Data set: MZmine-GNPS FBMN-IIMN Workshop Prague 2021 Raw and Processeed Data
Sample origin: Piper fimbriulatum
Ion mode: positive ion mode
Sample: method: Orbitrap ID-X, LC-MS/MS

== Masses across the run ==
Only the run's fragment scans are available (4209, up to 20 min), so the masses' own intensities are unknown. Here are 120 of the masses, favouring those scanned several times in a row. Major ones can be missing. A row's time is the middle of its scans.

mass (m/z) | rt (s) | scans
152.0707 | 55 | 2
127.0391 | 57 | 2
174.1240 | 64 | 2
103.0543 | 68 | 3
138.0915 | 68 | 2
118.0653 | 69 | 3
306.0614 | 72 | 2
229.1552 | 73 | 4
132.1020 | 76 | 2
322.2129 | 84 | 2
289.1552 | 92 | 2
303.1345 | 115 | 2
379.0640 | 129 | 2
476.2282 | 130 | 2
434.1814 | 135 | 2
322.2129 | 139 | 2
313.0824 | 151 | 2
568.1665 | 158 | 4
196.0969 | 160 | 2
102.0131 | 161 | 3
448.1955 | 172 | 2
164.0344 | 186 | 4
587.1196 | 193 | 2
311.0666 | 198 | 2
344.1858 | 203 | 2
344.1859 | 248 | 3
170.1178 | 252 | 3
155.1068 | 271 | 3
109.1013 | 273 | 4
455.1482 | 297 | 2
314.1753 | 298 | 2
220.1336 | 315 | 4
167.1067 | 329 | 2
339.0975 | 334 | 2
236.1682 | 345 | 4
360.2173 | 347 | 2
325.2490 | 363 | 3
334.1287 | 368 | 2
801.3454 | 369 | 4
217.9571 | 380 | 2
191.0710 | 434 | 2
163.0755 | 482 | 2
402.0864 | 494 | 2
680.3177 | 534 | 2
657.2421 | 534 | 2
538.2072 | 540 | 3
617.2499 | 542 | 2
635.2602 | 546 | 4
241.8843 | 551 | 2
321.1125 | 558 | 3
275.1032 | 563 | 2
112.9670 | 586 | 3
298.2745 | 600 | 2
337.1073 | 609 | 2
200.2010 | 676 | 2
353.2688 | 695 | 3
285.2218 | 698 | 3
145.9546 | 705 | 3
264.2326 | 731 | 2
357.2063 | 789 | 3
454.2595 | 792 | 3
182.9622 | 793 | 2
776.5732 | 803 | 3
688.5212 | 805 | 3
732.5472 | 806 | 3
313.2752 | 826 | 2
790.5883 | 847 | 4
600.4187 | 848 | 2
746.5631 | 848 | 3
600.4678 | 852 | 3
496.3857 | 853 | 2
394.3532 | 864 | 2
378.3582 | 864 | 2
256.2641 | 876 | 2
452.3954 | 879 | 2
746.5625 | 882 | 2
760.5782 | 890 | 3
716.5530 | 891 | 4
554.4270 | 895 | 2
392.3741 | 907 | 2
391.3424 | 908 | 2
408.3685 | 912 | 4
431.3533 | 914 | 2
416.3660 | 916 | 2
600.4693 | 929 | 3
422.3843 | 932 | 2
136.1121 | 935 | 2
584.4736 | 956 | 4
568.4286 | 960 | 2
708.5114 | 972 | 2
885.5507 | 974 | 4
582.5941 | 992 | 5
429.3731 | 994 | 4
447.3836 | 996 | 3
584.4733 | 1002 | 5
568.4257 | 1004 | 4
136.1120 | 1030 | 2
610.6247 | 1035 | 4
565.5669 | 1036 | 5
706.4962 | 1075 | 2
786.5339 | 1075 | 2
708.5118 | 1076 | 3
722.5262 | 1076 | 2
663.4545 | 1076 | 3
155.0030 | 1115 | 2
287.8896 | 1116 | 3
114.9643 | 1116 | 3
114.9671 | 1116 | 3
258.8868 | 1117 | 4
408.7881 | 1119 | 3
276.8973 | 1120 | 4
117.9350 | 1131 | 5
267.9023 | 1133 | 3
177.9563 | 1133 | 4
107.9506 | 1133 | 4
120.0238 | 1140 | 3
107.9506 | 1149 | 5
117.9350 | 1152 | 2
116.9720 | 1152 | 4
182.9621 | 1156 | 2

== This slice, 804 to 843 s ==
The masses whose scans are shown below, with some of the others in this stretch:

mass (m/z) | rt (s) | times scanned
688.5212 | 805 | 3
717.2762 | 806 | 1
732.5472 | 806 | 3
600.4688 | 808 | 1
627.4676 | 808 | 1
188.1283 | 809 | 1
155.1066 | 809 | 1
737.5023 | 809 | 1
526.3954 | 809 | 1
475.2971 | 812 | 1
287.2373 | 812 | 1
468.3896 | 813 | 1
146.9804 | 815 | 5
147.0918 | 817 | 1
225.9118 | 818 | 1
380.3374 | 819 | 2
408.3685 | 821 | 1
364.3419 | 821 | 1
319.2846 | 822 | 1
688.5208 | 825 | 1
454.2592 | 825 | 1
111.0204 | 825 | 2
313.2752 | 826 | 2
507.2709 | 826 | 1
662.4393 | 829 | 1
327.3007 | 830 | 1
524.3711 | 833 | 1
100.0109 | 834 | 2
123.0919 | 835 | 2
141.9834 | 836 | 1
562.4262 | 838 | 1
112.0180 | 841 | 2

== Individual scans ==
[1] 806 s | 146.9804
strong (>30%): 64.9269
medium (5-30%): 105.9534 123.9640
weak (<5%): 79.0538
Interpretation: Likely inorganic or metal-containing ion. This scan alone may not settle the call.

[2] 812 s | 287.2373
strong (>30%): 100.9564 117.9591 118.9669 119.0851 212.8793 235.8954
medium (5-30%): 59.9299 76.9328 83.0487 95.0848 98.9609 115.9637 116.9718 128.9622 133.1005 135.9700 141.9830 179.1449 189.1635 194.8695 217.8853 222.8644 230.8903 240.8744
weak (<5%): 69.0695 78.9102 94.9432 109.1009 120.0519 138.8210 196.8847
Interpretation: Best ion formula, uncertain: C20H31O+. Much of the strong signal is not assigned to this ion.

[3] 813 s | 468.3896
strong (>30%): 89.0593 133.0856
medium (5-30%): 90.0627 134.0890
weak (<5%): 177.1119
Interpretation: C24H54NO7+; most likely C24H50O7 as [M+NH4]+. No structure assigned. Class: Organooxygen compounds.
Chance of each structure for C24H50O7 [M+NH4]+:
  Hexaethylene glycol monododecyl ether, CCCCCCCCCCCCOCCOCCOCCOCCOCCOCCO 16%
  CCCCCCCCCCC(C)OCCOCCOCCOCCOCCOCCO (in silico) 6%
  CCCCCCCC(CCCC)OCCOCCOCCOCCOCCOCCO 6%
  CCCCCCCCCC(CC)OCCOCCOCCOCCOCCOCCO (in silico) 3%
  not listed 69%

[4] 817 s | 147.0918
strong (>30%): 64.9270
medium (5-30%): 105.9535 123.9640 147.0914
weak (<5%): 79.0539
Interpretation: Best ion formula, uncertain: C9H11N2+. The call may need more than this one scan. Much of the strong signal is not assigned to this ion.

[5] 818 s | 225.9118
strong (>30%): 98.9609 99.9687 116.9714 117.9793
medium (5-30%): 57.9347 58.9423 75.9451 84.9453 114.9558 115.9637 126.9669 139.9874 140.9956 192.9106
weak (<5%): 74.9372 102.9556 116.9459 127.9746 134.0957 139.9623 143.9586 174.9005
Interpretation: Likely inorganic or metal-containing ion.

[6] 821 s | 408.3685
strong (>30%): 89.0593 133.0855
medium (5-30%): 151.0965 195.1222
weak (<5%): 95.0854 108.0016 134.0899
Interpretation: [M+NH4]+ of C22H46O5; a weak lead is 2-[2-[2-(2-tetradecoxyethoxy)ethoxy]ethoxy]ethanol, CCCCCCCCCCCCCCOCCOCCOCCOCCO or something close to it. Class: Organooxygen compounds.
Assigned peaks:
  95.0854 = C7H11+
  151.0965 = C6H15O4+
  195.1222 = C8H19O5+
Chance of each structure for C22H46O5 [M+NH4]+:
  2-[2-[2-(2-tetradecoxyethoxy)ethoxy]ethoxy]ethanol, CCCCCCCCCCCCCCOCCOCCOCCOCCO 38%
  not listed 62%

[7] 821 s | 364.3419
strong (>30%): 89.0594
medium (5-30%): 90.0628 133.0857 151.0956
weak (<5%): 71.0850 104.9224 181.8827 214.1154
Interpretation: C20H46NO4+; most likely C20H42O4 as [M+NH4]+. No structure assigned. Class: Organooxygen compounds.
Assigned peaks:
  151.0956 = C6H15O4+
Chance of each structure for C20H42O4 [M+NH4]+:
  2-[2-(2-tetradecoxyethoxy)ethoxy]ethanol, CCCCCCCCCCCCCCOCCOCCOCCO 52%
  not listed 48%

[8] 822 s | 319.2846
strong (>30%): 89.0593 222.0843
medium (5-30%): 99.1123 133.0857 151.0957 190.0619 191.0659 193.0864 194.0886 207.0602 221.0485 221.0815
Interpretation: Best ion formula, uncertain: C18H39O4+. The call may need more than this one scan.
Assigned peaks:
  151.0957 = C6H15O4+
Chance of each structure for C18H38O4 [M+H]+:
  Triethylene Glycol Monododecyl Ether, CCCCCCCCCCCCOCCOCCOCCO 13%
  not listed 87%

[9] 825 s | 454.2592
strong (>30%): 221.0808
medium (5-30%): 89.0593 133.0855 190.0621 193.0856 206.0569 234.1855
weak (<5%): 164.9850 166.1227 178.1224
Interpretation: Ranked ion formulas (unconfirmed): C27H36NO5+, score 0.86. If C27H36NO5+: peaks explained: 234.1855 C15H24NO+, 221.0808 C12H13O4+, 193.0856 C11H13O3+, 166.1227 C10H16NO+.

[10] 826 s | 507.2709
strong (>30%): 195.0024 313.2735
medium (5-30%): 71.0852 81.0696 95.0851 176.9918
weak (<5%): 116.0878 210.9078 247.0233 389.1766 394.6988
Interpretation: Likely the lipid LPG 16:0 (C22H45O9P, [M+Na]+).
Assigned peaks:
  71.0852 = C5H11+
  81.0696 = C6H9+
  95.0851 = C7H11+
  176.9918 = C3H7NaO5P+
  195.0024 = C3H9NaO6P+
  313.2735 = C19H37O3+

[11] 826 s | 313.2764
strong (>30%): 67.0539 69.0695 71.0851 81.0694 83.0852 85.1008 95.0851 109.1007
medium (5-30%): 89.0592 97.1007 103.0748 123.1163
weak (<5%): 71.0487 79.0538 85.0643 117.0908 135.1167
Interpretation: By mass alone: 109.1007 C8H13+, 103.0748 C5H11O2+, 97.1007 C7H13+, 95.0851 C7H11+, 89.0592 C4H9O2+, 85.1008 C6H13+, 83.0852 C6H11+, 81.0694 C6H9+, 71.0851 C5H11+, 69.0695 C5H9+, 67.0539 C5H7+.

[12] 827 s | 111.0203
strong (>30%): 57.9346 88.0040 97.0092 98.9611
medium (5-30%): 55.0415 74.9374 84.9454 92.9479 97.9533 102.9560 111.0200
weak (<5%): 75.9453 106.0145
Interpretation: Likely inorganic or metal-containing ion.

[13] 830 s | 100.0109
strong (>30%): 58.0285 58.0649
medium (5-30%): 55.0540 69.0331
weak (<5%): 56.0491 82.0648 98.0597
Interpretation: No annotation.

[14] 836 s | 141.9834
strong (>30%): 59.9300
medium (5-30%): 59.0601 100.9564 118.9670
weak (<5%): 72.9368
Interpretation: Likely inorganic or metal-containing ion.

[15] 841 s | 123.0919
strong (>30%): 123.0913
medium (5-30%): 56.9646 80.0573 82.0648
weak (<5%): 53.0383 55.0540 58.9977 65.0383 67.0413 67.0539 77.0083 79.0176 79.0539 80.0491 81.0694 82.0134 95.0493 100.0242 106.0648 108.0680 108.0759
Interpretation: By mass alone: 82.0648 C5H8N+, 81.0694 C6H9+, 80.0491 C5H6N+, 79.0539 C6H7+, 67.0539 C5H7+, 65.0383 C5H5+, 55.0540 C4H7+.

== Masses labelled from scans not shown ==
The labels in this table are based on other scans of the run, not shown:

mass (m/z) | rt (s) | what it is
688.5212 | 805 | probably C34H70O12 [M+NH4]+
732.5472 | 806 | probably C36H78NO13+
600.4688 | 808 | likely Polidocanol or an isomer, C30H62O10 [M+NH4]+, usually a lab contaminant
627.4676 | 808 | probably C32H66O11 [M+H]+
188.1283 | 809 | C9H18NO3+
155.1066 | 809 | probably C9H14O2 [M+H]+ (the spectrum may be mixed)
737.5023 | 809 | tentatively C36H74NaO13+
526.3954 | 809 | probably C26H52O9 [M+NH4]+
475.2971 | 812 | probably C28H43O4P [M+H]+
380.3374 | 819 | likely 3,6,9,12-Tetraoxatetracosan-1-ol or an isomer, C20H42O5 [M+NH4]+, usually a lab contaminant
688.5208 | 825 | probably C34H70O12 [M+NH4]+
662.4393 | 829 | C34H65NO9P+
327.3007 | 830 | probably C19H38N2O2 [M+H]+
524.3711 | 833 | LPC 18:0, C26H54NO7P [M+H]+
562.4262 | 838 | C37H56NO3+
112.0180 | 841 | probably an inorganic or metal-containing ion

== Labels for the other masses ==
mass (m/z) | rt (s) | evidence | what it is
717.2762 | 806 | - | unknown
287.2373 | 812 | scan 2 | tentatively C20H31O+ (the spectrum may be mixed)
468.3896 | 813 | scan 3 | probably C24H50O7 [M+NH4]+
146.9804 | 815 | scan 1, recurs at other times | probably an inorganic or metal-containing ion (perhaps background, or a peak's tail)
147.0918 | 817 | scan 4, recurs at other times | tentatively C9H11N2+ (the spectrum may be mixed) (perhaps background, or a peak's tail)
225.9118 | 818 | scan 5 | probably an inorganic or metal-containing ion
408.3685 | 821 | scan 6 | tentatively 2-[2-[2-(2-tetradecoxyethoxy)ethoxy]ethoxy]ethanol or an isomer, C22H46O5 [M+NH4]+, usually a lab contaminant
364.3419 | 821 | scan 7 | probably C20H42O4 [M+NH4]+
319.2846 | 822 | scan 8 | tentatively C18H39O4+
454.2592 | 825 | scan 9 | unknown
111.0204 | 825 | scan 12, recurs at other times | probably an inorganic or metal-containing ion (perhaps background, or a peak's tail)
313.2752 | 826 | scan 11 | unknown
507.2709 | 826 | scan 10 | likely LPG 16:0, C22H45O9P [M+Na]+
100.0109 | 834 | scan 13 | unknown
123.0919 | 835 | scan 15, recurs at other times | unknown (perhaps background, or a peak's tail)
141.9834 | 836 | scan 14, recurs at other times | probably an inorganic or metal-containing ion (perhaps background, or a peak's tail)